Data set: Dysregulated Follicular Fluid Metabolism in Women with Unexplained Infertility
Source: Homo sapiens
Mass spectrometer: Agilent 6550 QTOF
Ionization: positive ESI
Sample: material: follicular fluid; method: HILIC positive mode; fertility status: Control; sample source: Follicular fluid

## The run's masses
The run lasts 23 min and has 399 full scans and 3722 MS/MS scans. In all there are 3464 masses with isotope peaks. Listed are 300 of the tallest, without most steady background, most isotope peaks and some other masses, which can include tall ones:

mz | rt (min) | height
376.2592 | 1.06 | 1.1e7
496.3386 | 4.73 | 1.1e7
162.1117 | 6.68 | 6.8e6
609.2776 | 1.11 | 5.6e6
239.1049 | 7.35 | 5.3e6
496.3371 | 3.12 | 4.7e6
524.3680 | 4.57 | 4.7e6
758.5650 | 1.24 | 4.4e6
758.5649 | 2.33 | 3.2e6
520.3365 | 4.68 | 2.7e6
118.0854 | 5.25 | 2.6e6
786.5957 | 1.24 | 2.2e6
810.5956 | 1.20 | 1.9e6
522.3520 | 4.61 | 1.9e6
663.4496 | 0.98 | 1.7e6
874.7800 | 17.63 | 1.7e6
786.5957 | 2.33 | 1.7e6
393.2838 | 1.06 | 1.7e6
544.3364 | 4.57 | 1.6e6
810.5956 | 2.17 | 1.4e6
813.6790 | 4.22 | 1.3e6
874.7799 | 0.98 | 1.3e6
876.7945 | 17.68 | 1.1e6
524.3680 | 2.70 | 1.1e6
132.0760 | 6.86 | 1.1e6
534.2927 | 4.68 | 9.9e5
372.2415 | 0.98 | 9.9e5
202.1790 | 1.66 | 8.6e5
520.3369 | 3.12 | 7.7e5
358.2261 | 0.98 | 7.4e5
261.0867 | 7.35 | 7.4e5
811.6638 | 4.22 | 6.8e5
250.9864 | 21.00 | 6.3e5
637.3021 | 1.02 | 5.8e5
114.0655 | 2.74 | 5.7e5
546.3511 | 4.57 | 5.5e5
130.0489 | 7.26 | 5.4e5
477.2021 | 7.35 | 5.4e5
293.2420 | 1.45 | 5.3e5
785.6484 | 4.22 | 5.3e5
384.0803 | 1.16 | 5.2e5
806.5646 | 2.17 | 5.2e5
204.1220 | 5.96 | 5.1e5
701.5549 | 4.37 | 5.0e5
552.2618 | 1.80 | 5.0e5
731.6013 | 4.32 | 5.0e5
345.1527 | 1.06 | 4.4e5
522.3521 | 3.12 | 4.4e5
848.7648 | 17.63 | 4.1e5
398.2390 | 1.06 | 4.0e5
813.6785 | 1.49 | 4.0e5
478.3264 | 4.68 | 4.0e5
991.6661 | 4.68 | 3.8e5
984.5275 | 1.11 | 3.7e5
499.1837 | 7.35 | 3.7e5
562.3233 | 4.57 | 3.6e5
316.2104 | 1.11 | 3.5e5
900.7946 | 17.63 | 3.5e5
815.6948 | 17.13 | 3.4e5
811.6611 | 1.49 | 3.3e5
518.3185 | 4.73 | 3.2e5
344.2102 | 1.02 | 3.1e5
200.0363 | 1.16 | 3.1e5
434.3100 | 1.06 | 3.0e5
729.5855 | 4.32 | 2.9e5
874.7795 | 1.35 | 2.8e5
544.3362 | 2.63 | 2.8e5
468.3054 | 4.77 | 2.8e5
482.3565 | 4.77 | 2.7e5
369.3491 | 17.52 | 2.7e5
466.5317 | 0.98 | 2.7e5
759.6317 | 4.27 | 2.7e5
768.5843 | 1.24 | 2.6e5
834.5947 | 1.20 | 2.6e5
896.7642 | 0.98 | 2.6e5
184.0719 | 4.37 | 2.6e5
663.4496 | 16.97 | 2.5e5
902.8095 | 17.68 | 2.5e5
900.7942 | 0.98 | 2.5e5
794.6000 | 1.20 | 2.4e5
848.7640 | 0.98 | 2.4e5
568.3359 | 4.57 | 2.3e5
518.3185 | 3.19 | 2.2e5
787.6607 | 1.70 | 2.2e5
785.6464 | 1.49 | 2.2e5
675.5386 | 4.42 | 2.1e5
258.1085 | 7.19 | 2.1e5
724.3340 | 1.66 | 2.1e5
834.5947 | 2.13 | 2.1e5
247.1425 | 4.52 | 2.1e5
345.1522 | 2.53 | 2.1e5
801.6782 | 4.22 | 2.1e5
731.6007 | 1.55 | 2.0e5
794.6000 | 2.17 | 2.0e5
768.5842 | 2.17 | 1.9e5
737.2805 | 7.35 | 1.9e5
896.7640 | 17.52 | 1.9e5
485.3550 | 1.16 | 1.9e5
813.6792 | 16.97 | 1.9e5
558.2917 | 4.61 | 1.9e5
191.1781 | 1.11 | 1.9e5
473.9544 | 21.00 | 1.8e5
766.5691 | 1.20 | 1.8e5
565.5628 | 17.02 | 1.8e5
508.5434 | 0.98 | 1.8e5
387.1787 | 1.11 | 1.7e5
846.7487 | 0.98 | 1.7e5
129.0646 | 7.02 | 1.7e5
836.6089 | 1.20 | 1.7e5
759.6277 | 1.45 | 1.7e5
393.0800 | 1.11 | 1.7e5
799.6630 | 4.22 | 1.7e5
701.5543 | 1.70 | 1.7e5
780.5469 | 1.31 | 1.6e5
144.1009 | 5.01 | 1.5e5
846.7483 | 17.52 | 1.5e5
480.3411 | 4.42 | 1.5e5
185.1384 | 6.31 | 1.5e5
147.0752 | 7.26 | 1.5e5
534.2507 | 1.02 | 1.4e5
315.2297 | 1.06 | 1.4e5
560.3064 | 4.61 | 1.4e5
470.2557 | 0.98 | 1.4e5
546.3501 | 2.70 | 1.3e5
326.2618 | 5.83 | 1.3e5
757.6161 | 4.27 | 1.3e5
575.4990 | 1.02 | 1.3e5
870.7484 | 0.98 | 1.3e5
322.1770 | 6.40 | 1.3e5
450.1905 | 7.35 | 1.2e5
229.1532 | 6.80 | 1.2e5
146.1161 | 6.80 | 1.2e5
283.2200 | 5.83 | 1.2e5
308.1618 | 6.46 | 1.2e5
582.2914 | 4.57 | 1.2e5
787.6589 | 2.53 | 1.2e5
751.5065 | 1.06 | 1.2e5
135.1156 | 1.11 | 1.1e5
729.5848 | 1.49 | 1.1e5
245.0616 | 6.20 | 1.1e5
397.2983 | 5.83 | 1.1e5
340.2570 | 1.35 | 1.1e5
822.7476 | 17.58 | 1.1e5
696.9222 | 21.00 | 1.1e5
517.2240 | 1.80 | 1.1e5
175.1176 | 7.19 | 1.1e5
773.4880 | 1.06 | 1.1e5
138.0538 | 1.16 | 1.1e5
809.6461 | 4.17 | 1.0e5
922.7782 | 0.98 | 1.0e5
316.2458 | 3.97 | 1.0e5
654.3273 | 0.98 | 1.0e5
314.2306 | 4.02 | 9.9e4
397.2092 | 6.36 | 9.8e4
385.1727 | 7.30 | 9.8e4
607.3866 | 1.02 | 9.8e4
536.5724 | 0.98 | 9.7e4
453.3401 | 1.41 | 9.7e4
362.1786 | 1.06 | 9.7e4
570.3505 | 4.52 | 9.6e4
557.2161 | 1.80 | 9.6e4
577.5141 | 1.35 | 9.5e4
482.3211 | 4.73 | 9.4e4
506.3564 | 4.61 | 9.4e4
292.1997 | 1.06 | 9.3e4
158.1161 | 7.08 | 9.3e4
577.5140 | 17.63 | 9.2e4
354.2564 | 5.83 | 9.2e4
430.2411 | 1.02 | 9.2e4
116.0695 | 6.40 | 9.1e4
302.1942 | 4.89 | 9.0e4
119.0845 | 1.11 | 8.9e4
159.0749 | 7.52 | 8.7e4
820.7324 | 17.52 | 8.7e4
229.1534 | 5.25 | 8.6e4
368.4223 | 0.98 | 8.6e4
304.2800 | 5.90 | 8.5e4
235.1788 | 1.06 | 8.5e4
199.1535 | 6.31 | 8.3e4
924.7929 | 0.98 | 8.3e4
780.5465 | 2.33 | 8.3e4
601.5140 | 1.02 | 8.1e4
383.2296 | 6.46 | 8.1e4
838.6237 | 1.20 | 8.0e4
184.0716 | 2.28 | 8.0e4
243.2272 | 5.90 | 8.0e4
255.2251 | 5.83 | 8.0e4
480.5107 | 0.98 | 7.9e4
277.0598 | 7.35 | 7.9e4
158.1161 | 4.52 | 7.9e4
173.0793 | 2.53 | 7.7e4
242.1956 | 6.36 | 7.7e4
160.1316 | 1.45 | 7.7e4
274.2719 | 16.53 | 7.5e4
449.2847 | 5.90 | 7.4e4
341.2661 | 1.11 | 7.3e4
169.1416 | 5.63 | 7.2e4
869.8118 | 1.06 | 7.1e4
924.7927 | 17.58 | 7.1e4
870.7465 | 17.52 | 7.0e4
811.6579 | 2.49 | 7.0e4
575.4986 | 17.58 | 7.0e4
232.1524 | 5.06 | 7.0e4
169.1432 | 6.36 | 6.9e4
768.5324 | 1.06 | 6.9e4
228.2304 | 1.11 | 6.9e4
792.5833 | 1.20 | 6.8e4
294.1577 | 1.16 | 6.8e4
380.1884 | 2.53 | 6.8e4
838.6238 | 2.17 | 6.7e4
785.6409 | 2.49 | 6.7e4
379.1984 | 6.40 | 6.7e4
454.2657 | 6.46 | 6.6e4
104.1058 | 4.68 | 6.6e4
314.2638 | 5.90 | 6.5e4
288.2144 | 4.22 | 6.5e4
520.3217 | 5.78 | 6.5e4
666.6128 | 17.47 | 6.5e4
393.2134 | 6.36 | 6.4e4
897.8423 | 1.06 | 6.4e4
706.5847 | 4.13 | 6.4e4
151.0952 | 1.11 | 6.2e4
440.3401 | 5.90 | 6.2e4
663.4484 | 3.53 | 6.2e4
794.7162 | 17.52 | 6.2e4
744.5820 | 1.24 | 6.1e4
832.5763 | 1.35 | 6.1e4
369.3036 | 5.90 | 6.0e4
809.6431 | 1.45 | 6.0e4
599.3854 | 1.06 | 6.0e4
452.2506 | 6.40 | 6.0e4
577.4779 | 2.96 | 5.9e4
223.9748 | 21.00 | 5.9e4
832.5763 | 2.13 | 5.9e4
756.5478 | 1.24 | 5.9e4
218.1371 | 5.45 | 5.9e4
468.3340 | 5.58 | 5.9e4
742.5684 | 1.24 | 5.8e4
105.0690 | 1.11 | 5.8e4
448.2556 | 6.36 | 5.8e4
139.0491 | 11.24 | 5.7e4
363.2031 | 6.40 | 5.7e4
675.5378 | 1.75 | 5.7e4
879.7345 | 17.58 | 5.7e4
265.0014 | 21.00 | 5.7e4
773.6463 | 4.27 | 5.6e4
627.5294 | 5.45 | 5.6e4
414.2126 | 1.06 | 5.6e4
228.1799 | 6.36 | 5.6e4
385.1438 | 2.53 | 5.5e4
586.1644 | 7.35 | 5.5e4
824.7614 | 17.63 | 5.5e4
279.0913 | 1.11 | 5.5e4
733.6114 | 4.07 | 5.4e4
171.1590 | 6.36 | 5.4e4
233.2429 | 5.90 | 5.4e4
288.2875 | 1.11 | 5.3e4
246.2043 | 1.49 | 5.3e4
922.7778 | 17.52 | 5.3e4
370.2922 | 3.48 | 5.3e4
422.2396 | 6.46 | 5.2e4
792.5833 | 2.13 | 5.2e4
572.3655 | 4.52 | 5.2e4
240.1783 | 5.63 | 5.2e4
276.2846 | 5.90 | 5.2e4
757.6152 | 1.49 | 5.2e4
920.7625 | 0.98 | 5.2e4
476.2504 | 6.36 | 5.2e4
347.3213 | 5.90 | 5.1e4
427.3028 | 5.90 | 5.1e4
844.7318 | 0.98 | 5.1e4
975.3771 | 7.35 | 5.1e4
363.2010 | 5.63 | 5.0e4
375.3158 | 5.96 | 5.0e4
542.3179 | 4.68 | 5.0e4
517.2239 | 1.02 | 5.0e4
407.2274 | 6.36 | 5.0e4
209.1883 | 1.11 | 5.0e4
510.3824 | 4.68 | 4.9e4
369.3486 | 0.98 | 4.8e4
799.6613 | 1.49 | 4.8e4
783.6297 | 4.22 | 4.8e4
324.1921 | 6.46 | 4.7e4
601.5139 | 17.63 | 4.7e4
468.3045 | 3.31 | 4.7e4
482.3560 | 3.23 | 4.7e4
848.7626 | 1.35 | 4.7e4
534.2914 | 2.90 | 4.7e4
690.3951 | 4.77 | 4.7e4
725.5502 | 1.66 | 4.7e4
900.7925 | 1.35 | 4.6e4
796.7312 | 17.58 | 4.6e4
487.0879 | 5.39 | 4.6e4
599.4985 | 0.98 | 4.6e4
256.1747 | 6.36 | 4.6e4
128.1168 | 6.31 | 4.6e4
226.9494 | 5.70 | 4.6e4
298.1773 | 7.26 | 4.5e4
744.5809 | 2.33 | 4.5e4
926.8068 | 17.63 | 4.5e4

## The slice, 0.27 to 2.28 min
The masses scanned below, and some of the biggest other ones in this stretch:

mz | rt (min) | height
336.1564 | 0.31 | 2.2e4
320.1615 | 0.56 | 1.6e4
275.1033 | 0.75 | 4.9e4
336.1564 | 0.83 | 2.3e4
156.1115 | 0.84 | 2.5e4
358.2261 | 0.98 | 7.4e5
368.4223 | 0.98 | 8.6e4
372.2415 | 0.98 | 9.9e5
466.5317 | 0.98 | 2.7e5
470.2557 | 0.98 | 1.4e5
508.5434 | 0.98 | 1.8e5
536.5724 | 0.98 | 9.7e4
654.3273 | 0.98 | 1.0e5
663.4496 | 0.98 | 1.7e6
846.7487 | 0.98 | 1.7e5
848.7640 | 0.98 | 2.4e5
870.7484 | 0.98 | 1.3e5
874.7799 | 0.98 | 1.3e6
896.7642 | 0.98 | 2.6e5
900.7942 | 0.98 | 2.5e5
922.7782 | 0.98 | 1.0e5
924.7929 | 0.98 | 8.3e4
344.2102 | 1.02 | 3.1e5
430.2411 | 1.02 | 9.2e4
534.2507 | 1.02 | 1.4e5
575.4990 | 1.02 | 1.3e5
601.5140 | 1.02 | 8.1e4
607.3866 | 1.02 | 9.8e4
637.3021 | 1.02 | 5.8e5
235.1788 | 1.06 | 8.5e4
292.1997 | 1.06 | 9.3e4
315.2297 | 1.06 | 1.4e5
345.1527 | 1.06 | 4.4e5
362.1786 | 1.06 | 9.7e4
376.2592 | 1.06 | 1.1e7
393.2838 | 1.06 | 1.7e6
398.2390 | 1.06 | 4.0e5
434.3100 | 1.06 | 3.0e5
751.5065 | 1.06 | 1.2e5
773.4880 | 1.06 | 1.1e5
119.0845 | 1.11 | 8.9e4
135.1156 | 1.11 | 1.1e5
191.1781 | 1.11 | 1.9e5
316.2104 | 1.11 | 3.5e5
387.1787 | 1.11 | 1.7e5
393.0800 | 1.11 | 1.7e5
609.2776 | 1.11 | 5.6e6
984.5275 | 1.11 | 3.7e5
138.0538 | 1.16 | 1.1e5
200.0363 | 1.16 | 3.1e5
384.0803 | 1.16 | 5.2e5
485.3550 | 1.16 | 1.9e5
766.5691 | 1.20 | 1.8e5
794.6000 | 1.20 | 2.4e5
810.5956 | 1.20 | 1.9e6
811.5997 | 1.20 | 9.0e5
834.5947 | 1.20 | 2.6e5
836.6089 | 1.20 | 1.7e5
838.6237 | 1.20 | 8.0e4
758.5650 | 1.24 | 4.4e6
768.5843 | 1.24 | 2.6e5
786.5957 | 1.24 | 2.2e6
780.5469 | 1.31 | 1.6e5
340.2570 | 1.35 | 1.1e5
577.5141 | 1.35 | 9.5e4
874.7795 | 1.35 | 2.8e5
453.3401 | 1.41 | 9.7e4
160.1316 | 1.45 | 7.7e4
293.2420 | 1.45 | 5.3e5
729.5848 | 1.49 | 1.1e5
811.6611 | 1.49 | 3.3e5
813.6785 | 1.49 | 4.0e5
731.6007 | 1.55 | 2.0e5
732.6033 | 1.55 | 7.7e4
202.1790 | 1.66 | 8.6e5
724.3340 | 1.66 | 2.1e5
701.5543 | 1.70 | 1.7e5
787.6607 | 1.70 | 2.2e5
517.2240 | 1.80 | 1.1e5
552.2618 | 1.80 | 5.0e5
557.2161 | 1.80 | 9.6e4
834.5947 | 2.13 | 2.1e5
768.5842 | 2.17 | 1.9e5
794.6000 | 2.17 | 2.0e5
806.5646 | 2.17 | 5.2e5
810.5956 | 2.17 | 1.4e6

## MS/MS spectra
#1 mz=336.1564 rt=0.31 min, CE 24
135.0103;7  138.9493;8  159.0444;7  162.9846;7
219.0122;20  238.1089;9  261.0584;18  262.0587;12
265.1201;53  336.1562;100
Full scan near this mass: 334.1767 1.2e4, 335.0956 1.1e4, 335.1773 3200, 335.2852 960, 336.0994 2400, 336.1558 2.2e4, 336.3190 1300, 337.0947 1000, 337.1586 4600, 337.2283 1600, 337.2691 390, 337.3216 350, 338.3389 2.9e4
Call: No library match. Formula: undetermined.

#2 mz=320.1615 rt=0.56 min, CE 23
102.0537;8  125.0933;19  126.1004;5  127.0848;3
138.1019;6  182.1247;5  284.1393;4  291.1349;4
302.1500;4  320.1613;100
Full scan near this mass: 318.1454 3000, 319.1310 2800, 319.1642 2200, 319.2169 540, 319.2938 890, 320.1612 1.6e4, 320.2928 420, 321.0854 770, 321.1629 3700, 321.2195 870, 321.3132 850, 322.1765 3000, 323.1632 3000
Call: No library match. Formula: undetermined. Mass differences fit H2O to 302.1500, 2 H2O to 284.1393. Small ions: 102.0537 C4H8NO2+.

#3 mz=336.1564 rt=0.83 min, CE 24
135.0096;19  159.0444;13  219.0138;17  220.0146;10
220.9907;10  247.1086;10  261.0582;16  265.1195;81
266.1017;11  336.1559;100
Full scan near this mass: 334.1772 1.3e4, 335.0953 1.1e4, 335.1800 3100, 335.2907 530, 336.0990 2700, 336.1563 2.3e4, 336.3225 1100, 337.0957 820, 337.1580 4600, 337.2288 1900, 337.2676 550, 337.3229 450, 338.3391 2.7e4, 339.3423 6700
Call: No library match. Tentative formulas, best first: C13H26N3O5S+ 0.63; C21H22NO3+ 0.19. The first would be C13H25N3O5S as [M+H]+. Under C13H26N3O5S+: fragments: 265.1195 C10H21N2O4S+, 247.1086 C10H19N2O3S+, 135.0096 C4H7O3S+.

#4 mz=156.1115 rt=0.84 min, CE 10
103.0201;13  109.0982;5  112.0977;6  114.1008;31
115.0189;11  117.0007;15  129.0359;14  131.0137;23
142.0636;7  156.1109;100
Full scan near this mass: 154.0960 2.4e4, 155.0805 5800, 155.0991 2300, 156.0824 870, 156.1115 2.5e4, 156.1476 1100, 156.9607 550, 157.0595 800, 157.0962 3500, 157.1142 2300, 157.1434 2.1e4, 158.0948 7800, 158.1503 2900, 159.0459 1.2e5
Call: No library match. Formula: undetermined. Mass differences fit C2H2O to 114.1008.

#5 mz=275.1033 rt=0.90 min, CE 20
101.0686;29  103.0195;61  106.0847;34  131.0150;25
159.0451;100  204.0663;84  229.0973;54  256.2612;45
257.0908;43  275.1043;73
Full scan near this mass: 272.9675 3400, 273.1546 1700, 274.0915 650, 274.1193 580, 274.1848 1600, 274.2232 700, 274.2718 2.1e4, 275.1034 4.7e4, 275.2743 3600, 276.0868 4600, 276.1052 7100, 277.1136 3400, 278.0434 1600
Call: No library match. Formula: undetermined. Mass differences fit CH2O2 to 229.0973.

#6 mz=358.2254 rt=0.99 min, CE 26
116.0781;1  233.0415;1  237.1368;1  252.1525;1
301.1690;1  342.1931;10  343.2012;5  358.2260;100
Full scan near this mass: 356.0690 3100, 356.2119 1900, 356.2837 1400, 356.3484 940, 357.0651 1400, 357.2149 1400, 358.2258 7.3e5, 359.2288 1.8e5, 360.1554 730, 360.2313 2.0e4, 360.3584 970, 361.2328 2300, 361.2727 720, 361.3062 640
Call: [M]+ of C24H28N3; a weak lead is CNc1ccc(C(=C2C=CC(=[N+](C)C)C=C2)c2ccc(N(C)C)cc2)cc1 or something close to it.
Ranked candidates for C24H28N3 [M]+: 0.35 CNc1ccc(C(=C2C=CC(=[N+](C)C)C=C2)c2ccc(N(C)C)cc2)cc1; 0.65 other
Fragment ions: 358.2260 C24H28N3+ precursor; 343.2012 C23H25N3+•; 342.1931 C23H24N3+; 237.1368 C16H17N2+

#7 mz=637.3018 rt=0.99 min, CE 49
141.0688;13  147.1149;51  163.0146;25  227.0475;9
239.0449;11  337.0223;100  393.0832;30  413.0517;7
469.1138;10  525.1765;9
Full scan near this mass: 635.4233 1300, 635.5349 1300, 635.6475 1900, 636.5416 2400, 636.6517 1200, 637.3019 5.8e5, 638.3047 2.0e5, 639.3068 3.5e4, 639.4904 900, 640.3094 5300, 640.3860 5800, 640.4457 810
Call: Tentative composition C33H51O8P2+.
Ranked candidates for C33H50O8P2 [M+H]+: 0.15 CC(C)(C)c1ccc(OP2(=O)OCC3(CO2)COP(=O)(Oc2ccc(C(C)(C)C)cc2C(C)(C)C)OC3)c(C(C)(C)C)c1; 0.07 CC(C)(C)c1cccc(C(C)(C)C)c1OP1(=O)OCC2(CO1)COP(=O)(Oc1c(C(C)(C)C)cccc1C(C)(C)C)OC2 (in silico); 0.78 other
Fragment ions: 525.1765 C25H35O8P2+; 469.1138 C21H27O8P2+; 413.0517 C17H19O8P2+; 393.0832 C15H23O8P2+; 337.0223 C18H10O5P+; 239.0449 C11H12O4P+; 163.0146 C5H8O4P+; 147.1149 C11H15+; 141.0688 C11H9+

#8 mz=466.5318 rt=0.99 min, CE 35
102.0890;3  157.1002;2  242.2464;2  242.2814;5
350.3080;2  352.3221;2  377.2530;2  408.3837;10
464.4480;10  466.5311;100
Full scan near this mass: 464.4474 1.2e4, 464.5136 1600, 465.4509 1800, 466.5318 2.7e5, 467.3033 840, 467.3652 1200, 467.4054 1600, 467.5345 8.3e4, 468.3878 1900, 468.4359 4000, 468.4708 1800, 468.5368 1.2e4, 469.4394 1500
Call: Tentative composition C32H68N+. A better scan would help confirm this.

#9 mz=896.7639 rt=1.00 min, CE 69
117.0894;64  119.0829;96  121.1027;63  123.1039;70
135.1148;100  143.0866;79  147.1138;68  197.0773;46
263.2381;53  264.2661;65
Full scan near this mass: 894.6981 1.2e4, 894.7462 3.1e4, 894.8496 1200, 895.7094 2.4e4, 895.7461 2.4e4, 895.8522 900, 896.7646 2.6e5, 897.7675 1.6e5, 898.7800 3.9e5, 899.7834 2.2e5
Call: The ion is C57H102NO6+. A better scan would help confirm this.

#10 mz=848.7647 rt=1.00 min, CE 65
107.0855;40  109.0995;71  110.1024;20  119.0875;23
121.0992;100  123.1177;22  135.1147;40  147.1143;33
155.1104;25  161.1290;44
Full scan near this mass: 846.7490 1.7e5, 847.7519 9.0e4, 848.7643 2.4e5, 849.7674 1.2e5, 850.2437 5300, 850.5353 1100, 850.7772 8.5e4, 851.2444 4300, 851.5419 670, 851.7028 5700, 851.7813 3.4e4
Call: Tentative composition C53H102NO6+.
Fragment ions: 135.1147 C10H15+; 121.0992 C9H13+; 109.0995 C8H13+; 107.0855 C8H11+

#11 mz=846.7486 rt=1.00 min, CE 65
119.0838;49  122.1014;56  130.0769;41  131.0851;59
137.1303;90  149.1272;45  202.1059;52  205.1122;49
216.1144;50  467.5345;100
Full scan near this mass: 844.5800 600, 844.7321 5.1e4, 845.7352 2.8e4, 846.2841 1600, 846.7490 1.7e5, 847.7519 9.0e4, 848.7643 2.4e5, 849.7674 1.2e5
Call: Tentative composition C53H100NO6+. A better scan would help confirm this.

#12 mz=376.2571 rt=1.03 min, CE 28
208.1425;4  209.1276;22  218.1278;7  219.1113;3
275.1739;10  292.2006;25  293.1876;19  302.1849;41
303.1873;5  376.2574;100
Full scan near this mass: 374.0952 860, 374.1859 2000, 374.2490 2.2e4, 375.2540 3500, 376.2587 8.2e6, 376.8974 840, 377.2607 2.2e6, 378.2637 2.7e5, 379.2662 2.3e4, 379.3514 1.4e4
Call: [M+H]+ of C21H33N3O3; a weak lead is CC(C)(C)C(=O)Nc1cc(NC(=O)C(C)(C)C)cc(NC(=O)C(C)(C)C)c1 or something close to it.
Ranked candidates for C21H33N3O3 [M+H]+: 0.41 CC(C)(C)C(=O)Nc1cc(NC(=O)C(C)(C)C)cc(NC(=O)C(C)(C)C)c1; 0.59 other
Fragment ions: 376.2574 C21H34N3O3+ precursor; 302.1849 C19H26O3+•; 292.2006 C18H28O3+•; 275.1739 C16H23N2O2+; 219.1113 C12H15N2O2+; 218.1278 C12H16N3O+; 209.1276 C11H17N2O2+; 208.1425 C11H18N3O+

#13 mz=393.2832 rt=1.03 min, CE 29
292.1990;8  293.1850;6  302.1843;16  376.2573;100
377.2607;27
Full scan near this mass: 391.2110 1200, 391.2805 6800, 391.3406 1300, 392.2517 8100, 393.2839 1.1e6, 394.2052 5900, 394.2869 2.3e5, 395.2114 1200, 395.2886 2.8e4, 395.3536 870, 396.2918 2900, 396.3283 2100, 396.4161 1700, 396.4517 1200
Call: [M+NH4]+ of C21H33N3O3; a weak lead is CC(C)(C)C(=O)Nc1cc(NC(=O)C(C)(C)C)cc(NC(=O)C(C)(C)C)c1 or something close to it.
Ranked candidates for C21H33N3O3 [M+NH4]+: 0.39 CC(C)(C)C(=O)Nc1cc(NC(=O)C(C)(C)C)cc(NC(=O)C(C)(C)C)c1; 0.05 N-[3,5-bis(2-methylbutanoylamino)phenyl]-2-methylbutanamide, CCC(C)C(=O)Nc1cc(NC(=O)C(C)CC)cc(NC(=O)C(C)CC)c1; 0.56 other
Fragment ions: 376.2573 C21H34N3O3+; 302.1843 C19H26O3+•; 292.1990 C16H26N3O2+

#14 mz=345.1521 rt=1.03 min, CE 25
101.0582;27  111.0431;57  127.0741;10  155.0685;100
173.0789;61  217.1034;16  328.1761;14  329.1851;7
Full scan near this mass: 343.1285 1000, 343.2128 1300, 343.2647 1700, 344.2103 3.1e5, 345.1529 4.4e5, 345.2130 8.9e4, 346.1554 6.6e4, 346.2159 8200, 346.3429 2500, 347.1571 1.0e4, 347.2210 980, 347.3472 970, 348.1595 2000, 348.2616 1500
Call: Tentative composition C16H25O8+.
Fragment ions: 173.0789 C8H13O4+; 155.0685 C8H11O3+; 127.0741 C7H11O2+; 111.0431 C6H7O2+; 101.0582 C5H9O2+

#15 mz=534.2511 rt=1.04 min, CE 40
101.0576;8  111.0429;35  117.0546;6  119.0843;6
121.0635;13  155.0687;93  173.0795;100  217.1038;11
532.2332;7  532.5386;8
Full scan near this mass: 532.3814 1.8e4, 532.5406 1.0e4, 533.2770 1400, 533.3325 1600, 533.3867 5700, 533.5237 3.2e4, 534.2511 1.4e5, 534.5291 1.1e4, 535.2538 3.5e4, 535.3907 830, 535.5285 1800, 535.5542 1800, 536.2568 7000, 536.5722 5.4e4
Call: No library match. Formula: undetermined. Small ions: 173.0795 C8H13O4+, 155.0687 C8H11O3+, 121.0635 C8H9O+, 119.0843 C9H11+, 111.0429 C6H7O2+.

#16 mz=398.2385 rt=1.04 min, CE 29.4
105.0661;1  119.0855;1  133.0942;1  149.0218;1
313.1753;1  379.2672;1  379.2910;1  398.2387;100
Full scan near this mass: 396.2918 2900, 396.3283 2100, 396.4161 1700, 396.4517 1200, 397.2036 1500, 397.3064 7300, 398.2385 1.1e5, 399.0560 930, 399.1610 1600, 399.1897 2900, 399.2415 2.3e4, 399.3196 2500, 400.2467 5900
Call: Comes out with scan 13, and the two masses fit one molecule, C21H33N3O3, as [M+NH4]+ there and [M+Na]+ here. [M+Na]+ of C21H33N3O3; best candidate, uncertain: CC(C)(C)C(=O)Nc1cc(NC(=O)C(C)(C)C)cc(NC(=O)C(C)(C)C)c1. This ion alone may not settle the call.
Fragment ions: 398.2387 C21H33N3NaO3+ precursor; 313.1753 C18H26NaO3+; 149.0218 C8H5O3+; 119.0855 C9H11+

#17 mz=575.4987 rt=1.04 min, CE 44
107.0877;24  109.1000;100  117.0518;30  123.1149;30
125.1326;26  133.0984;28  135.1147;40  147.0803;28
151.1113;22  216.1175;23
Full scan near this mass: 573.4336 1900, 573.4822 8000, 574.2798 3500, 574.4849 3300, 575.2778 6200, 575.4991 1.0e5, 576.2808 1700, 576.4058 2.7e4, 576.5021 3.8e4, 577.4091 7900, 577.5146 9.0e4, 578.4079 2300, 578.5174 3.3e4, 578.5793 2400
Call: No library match. Formula: undetermined. Small ions: 109.1000 C8H13+.

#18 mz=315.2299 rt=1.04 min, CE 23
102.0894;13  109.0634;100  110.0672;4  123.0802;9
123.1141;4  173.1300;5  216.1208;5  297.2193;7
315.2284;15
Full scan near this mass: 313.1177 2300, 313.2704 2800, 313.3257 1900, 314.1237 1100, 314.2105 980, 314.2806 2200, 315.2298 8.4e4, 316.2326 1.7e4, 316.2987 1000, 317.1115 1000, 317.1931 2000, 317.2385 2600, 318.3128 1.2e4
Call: [M+H]+ of C21H30O2; best candidate, uncertain: progesterone, CC(=O)C1CCC2C3CCC4=CC(=O)CCC4(C)C3CCC12C.
Ranked candidates for C21H30O2 [M+H]+: 0.57 progesterone, CC(=O)C1CCC2C3CCC4=CC(=O)CCC4(C)C3CCC12C; 0.08 C=C1CCC(O)CC1=CC=C1CCCC2(C)C(C(C)=O)CCC12; 0.07 CC(=O)C1CCC2C1CCC1(C)C2CCC2=CC(=O)CCC21C; 0.04 CC(C)C12CCC3C(CCC4=CC(=O)CCC43C)C1CCC2=O; 0.24 other
Fragment ions: 315.2284 C21H31O2+ precursor; 297.2193 C21H29O+; 123.0802 C8H11O+; 109.0634 C7H9O+

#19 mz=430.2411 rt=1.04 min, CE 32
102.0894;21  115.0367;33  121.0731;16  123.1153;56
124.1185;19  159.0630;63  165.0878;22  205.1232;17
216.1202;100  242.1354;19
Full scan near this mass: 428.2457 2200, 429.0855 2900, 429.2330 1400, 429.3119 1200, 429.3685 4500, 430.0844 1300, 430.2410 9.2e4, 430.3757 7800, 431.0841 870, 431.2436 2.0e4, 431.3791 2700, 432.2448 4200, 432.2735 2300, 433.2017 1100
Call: The ion is C21H36NO8+. A better scan would help confirm this.

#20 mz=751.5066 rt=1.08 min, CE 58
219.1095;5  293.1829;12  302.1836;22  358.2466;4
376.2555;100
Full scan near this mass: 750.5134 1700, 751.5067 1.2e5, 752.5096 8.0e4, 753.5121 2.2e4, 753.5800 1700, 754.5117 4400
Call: Appears at about the same time as scan 13, and together they fit one molecule, C21H33N3O3, as [M+NH4]+ there and [2M+H]+ here. That would make the ion C42H67N6O6+.
Fragment ions: 376.2555 C21H34N3O3+; 358.2466 C21H32N3O2+; 302.1836 C17H24N3O2+; 293.1829 C16H25N2O3+

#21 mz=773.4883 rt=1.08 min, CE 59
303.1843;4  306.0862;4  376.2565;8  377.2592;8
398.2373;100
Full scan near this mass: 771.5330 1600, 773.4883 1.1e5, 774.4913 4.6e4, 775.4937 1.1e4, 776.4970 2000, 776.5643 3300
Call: Elutes with scan 13, and together they fit one molecule, C21H33N3O3, as [M+NH4]+ there and [2M+Na]+ here. So this ion is probably C42H66N6NaO6+.
Fragment ions: 376.2565 C21H34N3O3+

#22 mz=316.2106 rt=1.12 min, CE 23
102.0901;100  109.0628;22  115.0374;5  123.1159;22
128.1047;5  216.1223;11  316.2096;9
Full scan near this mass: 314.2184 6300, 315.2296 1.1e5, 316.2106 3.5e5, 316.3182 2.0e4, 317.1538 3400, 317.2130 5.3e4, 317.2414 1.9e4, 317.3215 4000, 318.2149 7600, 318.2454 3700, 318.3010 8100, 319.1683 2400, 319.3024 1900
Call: C16H30NO5+; most likely C16H29NO5 as [M+H]+. No structure assigned.
Ranked candidates for C16H29NO5 [M+H]+: 0.06 COC(=O)CCC(=O)OCCN1C(C)(C)CC(O)CC1(C)C; 0.03 CC1(C)CC(OC(=O)CCCC(=O)O)CC(C)(C)N1CCO (in silico); 0.03 COC(=O)CCC(=O)OC1CC(C)(C)N(CCO)C(C)(C)C1 (in silico); 0.88 other
Fragment ions: 316.2096 C16H30NO5+ precursor; 123.1159 C9H15+; 115.0374 C5H7O3+; 102.0901 C5H12NO+

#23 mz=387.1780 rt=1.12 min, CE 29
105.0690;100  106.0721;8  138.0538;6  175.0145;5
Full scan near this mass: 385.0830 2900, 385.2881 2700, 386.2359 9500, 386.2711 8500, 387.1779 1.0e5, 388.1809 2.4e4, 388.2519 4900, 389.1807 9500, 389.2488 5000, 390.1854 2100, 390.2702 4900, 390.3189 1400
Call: [M+H]+ of C22H26O6; a weak lead is Cc1ccc(C2OC3COC(c4ccc(C)cc4)OC3C(C(O)CO)O2)cc1 or something close to it.
Ranked candidates for C22H26O6 [M+H]+: 0.34 Cc1ccc(C2OC3COC(c4ccc(C)cc4)OC3C(C(O)CO)O2)cc1; 0.04 Cc1ccc(C2OCC(C(O)C(O)C3COC(c4ccc(C)cc4)O3)O2)cc1; 0.62 other
Fragment ions: 105.0690 C8H9+

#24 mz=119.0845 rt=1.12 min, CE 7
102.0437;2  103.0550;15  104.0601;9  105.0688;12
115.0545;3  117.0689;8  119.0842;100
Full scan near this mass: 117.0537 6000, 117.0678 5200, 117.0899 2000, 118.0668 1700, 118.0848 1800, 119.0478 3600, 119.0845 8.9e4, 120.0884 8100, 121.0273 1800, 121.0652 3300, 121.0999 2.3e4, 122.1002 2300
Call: The ion is C9H11+. A better scan would help confirm this.

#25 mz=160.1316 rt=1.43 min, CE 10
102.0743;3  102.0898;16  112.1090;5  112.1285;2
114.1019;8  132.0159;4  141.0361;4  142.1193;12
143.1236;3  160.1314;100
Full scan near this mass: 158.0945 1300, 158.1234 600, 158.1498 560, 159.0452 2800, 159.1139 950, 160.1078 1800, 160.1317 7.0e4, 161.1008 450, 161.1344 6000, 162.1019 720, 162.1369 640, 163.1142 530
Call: The ion is C8H18NO2+. Possibly formed in the source.

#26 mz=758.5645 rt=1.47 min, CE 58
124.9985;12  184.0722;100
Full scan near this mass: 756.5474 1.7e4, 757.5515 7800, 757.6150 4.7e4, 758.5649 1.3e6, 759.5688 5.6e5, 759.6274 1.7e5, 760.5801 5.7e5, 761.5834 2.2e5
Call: Likely the lipid PC 34:2 (C42H80NO8P, [M+H]+).
Fragment ions: 184.0722 C5H15NO4P+; 124.9985 C2H6O4P+

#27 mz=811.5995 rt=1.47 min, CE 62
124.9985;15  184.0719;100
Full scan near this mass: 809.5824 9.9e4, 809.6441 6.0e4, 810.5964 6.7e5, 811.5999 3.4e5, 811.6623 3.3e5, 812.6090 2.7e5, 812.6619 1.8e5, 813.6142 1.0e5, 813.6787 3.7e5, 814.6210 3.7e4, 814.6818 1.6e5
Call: Likely the lipid PC 38:4 (C46H84NO8P, [M+H]+). What was isolated is the M+1 isotope of that ion.

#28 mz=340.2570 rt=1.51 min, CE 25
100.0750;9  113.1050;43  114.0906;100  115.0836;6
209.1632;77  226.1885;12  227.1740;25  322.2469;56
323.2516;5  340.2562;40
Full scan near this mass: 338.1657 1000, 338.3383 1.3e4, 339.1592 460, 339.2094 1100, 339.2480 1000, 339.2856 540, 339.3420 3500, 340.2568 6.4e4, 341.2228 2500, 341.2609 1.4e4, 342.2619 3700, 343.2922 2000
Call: [M+H]+ of C18H33N3O3; a weak lead is O=C1CCCCCNC(=O)CCCCCNC(=O)CCCCCN1 or something close to it. Class: Lactams.
Ranked candidates for C18H33N3O3 [M+H]+: 0.42 O=C1CCCCCNC(=O)CCCCCNC(=O)CCCCCN1; 0.58 other
Fragment ions: 340.2562 C18H34N3O3+ precursor; 322.2469 C18H32N3O2+; 227.1740 C12H23N2O2+; 226.1885 C12H24N3O+; 209.1632 C12H21N2O+; 114.0906 C6H12NO+; 100.0750 C5H10NO+

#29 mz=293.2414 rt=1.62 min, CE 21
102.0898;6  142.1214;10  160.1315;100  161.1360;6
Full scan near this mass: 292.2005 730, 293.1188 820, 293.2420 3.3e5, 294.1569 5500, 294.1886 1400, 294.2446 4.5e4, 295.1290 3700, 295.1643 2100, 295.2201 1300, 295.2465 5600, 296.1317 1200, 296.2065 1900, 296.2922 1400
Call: [M+H]+ of C14H32N2O4; best candidate, uncertain: Edetol, CC(O)CN(CCN(CC(C)O)CC(C)O)CC(C)O.
Ranked candidates for C14H32N2O4 [M+H]+: 0.53 Edetol, CC(O)CN(CCN(CC(C)O)CC(C)O)CC(C)O; 0.47 other
Fragment ions: 160.1315 C8H18NO2+; 142.1214 C8H16NO+; 102.0898 C5H12NO+

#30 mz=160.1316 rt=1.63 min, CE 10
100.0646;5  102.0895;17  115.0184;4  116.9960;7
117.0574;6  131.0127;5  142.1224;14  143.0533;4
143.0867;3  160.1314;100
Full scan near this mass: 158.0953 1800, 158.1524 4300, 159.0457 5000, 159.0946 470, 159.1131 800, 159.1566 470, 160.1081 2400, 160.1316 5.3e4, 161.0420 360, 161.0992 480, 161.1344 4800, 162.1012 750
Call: Appears at about the same time as scan 29, whose fragments include this mass, so it may be a piece broken off in the ion source. Going by this scan only: The ion is C8H18NO2+. Possibly formed in the source.

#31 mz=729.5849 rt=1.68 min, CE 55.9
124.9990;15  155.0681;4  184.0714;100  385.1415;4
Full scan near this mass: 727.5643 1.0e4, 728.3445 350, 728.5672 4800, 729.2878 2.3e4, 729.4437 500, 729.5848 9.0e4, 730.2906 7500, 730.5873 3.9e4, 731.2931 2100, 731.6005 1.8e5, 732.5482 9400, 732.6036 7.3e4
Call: C41H82N2O6P+; most likely C41H81N2O6P as [M+H]+. No structure assigned.
Fragment ions: 184.0714 C5H15NO4P+; 155.0681 C8H11O3+; 124.9990 C2H6O4P+

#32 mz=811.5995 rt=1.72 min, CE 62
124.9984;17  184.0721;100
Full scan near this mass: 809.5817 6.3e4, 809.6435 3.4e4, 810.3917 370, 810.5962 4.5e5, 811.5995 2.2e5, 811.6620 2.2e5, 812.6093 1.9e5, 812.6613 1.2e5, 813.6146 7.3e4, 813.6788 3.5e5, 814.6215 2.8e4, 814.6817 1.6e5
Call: Likely the lipid PC 38:4 (C46H84NO8P, [M+H]+). What was isolated is the M+1 isotope of that ion. The spectrum may be mixed.

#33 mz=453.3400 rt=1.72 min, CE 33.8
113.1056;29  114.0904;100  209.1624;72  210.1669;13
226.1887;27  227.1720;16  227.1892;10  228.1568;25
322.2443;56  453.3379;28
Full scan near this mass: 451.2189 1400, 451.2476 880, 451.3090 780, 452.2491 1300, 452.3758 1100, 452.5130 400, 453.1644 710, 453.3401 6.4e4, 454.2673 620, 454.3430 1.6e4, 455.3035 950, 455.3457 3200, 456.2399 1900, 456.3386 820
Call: The ion is C24H45N4O4+. Class: Lactams.
Fragment ions: 453.3379 C24H45N4O4+ precursor; 228.1568 C12H22NO3+; 226.1887 C12H24N3O+; 209.1624 C12H21N2O+; 114.0904 C6H12NO+; 113.1056 C6H13N2+

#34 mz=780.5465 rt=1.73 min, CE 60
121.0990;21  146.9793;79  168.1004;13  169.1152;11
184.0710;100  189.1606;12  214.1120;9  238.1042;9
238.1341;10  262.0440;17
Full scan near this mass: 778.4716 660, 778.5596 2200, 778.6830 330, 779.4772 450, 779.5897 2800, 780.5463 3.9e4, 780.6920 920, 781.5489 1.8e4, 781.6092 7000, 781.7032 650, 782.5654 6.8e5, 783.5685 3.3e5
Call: This mass peaks at the same time as that of scan 26, and the two masses fit one molecule, C42H80NO8P, as [M+H]+ there and [M+Na]+ here. The ion is then C42H80NNaO8P+.

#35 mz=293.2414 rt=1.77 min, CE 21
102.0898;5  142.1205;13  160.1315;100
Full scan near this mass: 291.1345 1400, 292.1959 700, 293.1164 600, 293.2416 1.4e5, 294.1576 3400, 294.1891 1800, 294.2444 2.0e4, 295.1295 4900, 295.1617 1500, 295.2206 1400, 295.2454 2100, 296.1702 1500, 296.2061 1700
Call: [M+H]+ of C14H32N2O4; best candidate, uncertain: Edetol, CC(O)CN(CCN(CC(C)O)CC(C)O)CC(C)O.
Ranked candidates for C14H32N2O4 [M+H]+: 0.53 Edetol, CC(O)CN(CCN(CC(C)O)CC(C)O)CC(C)O; 0.47 other
Fragment ions: 160.1315 C8H18NO2+; 142.1205 C8H16NO+; 102.0898 C5H12NO+

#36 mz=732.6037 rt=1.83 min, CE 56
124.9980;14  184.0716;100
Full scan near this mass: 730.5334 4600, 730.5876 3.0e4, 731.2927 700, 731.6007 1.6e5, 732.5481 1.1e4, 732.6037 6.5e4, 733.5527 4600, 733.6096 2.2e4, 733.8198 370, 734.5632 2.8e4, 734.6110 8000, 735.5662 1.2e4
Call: The ion is C41H84N2O6P+. What was isolated is the M+1 isotope of that ion.

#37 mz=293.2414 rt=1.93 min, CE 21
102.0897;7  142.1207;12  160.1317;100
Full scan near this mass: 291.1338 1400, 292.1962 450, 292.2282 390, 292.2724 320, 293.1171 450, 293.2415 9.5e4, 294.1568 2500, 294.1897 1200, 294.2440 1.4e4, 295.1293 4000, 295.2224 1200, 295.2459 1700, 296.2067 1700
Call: [M+H]+ of C14H32N2O4; best candidate, uncertain: Edetol, CC(O)CN(CCN(CC(C)O)CC(C)O)CC(C)O.
Ranked candidates for C14H32N2O4 [M+H]+: 0.53 Edetol, CC(O)CN(CCN(CC(C)O)CC(C)O)CC(C)O; 0.47 other
Fragment ions: 160.1317 C8H18NO2+; 142.1207 C8H16NO+; 102.0897 C5H12NO+

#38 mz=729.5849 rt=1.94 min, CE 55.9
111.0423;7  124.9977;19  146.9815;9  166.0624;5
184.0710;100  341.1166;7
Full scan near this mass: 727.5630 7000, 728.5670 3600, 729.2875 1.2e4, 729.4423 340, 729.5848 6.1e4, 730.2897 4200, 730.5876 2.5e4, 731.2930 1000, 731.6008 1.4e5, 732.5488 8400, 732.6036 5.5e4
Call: C41H82N2O6P+; most likely C41H81N2O6P as [M+H]+. No structure assigned.
Fragment ions: 184.0710 C5H15NO4P+; 124.9977 C4HN2O3+; 111.0423 C6H7O2+

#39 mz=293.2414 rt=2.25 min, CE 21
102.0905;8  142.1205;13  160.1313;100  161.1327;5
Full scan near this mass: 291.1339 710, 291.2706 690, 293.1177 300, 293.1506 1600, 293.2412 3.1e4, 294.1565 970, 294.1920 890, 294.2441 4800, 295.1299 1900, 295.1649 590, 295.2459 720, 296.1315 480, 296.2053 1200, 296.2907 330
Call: [M+H]+ of C14H32N2O4; best candidate, uncertain: Edetol, CC(O)CN(CCN(CC(C)O)CC(C)O)CC(C)O.
Ranked candidates for C14H32N2O4 [M+H]+: 0.53 Edetol, CC(O)CN(CCN(CC(C)O)CC(C)O)CC(C)O; 0.47 other
Fragment ions: 160.1313 C8H18NO2+; 142.1205 C8H16NO+; 102.0905 C5H12NO+

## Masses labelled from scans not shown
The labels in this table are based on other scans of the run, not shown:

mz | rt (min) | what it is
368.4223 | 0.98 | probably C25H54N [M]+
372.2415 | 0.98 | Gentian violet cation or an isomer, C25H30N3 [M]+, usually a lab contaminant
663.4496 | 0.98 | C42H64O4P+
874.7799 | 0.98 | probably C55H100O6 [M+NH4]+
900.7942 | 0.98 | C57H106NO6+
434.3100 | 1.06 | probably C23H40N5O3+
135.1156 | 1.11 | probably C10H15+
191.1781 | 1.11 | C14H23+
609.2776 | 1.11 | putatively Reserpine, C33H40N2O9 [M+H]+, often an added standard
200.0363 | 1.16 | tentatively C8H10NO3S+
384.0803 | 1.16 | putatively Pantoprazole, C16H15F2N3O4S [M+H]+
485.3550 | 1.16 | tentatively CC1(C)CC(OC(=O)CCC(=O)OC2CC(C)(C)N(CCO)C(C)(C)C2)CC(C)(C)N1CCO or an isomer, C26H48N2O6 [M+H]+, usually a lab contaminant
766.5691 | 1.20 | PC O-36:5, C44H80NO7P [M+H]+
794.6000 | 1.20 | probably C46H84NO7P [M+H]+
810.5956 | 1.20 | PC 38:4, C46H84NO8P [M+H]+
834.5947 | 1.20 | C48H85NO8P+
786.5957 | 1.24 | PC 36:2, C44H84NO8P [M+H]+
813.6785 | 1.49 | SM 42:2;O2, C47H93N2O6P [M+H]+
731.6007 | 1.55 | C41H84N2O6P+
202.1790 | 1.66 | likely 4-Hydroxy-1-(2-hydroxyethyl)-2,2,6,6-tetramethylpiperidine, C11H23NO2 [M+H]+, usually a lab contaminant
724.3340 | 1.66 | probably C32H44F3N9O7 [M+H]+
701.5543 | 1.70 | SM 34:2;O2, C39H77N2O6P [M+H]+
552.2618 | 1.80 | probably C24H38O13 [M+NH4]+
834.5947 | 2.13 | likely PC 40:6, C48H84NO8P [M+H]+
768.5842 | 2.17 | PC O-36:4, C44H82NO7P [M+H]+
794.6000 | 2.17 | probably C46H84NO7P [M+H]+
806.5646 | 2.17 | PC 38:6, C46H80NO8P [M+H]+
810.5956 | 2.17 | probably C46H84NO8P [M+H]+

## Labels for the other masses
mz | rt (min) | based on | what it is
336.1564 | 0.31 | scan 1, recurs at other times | unknown (perhaps background, or a peak's tail)
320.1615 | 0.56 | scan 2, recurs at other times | unknown (perhaps background, or a peak's tail)
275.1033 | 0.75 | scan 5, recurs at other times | unknown (perhaps background, or a peak's tail)
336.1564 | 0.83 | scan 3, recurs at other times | unknown (perhaps background, or a peak's tail)
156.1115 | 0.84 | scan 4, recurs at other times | unknown (perhaps background, or a peak's tail)
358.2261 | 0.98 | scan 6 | tentatively CNc1ccc(C(=C2C=CC(=[N+](C)C)C=C2)c2ccc(N(C)C)cc2)cc1 or an isomer, C24H28N3 [M]+, usually a lab contaminant
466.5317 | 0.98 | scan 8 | tentatively C32H68N+
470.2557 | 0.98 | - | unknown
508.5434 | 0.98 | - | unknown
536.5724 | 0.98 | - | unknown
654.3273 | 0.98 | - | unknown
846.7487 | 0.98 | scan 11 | tentatively C53H100NO6+
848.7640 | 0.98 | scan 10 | tentatively C53H102NO6+
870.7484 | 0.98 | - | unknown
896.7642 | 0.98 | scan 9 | probably C57H102NO6+
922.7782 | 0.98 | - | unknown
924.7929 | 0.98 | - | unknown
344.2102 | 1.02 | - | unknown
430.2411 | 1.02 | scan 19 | probably C21H36NO8+
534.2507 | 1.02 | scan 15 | unknown
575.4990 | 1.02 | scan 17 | unknown
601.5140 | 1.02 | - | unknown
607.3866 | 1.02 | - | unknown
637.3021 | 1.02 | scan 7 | tentatively C33H51O8P2+
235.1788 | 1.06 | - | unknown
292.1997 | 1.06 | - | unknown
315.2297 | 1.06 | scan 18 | tentatively progesterone, C21H30O2 [M+H]+
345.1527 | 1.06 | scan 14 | tentatively C16H25O8+
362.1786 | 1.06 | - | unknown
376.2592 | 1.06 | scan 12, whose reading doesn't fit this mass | unknown
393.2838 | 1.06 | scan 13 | tentatively CC(C)(C)C(=O)Nc1cc(NC(=O)C(C)(C)C)cc(NC(=O)C(C)(C)C)c1 or an isomer, C21H33N3O3 [M+NH4]+, usually a lab contaminant
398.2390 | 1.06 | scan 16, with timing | probably [M+Na]+ of the molecule that gives 393.2838 (C21H33N3O3), usually a lab contaminant
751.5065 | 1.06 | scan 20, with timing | probably [2M+H]+ of the molecule that gives 393.2838 (C21H33N3O3), usually a lab contaminant
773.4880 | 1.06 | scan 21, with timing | probably [2M+Na]+ of the molecule that gives 393.2838 (C21H33N3O3), usually a lab contaminant
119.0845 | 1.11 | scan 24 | probably C9H11+
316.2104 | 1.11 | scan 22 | probably C16H29NO5 [M+H]+
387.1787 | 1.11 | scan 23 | tentatively Cc1ccc(C2OC3COC(c4ccc(C)cc4)OC3C(C(O)CO)O2)cc1 or an isomer, C22H26O6 [M+H]+
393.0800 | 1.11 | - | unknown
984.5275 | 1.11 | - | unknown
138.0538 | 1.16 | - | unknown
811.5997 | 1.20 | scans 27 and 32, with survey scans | probably an isotope peak of 810.5956
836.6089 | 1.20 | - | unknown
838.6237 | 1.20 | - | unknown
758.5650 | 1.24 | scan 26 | likely PC 34:2, C42H80NO8P [M+H]+
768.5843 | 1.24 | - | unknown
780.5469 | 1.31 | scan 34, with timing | probably [M+Na]+ of the molecule that gives 758.5650 (likely PC 34:2)
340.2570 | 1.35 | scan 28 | tentatively O=C1CCCCCNC(=O)CCCCCNC(=O)CCCCCN1 or an isomer, C18H33N3O3 [M+H]+, usually a lab contaminant
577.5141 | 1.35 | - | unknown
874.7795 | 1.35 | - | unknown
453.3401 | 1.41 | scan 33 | C24H45N4O4+
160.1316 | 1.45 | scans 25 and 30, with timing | C8H18NO2+, probably an in-source fragment of the molecule that gives 293.2420 (tentatively Edetol), usually a lab contaminant
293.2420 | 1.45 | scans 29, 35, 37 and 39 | tentatively Edetol, C14H32N2O4 [M+H]+, usually a lab contaminant
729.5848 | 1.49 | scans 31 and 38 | probably C41H81N2O6P [M+H]+
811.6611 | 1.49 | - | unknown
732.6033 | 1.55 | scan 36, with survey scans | probably an isotope peak of 731.6007
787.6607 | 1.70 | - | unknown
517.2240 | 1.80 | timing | probably [M+H-H2O]+ of the molecule that gives 552.2618 (C24H38O13)
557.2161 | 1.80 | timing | probably [M+Na]+ of the molecule that gives 552.2618 (C24H38O13)

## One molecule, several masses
- At 1.06 min, 4 masses probably come from one molecule, tentatively CC(C)(C)C(=O)Nc1cc(NC(=O)C(C)(C)C)cc(NC(=O)C(C)(C)C)c1 or an isomer (C21H33N3O3), usually a lab contaminant: 393.2838 [M+NH4]+, 398.2390 [M+Na]+, 751.5065 [2M+H]+ and 773.4880 [2M+Na]+.
- At 1.24 min, 2 masses probably come from one molecule, likely PC 34:2 (C42H80NO8P): 758.5650 [M+H]+ and 780.5469 [M+Na]+.
- At 1.45 min, 2 masses probably come from one molecule, tentatively Edetol (C14H32N2O4), usually a lab contaminant: 293.2420 [M+H]+ and 160.1316 fragment.
- At 1.80 min, 3 masses probably come from one molecule, C24H38O13: 552.2618 [M+NH4]+, 557.2161 [M+Na]+ and 517.2240 [M+H-H2O]+.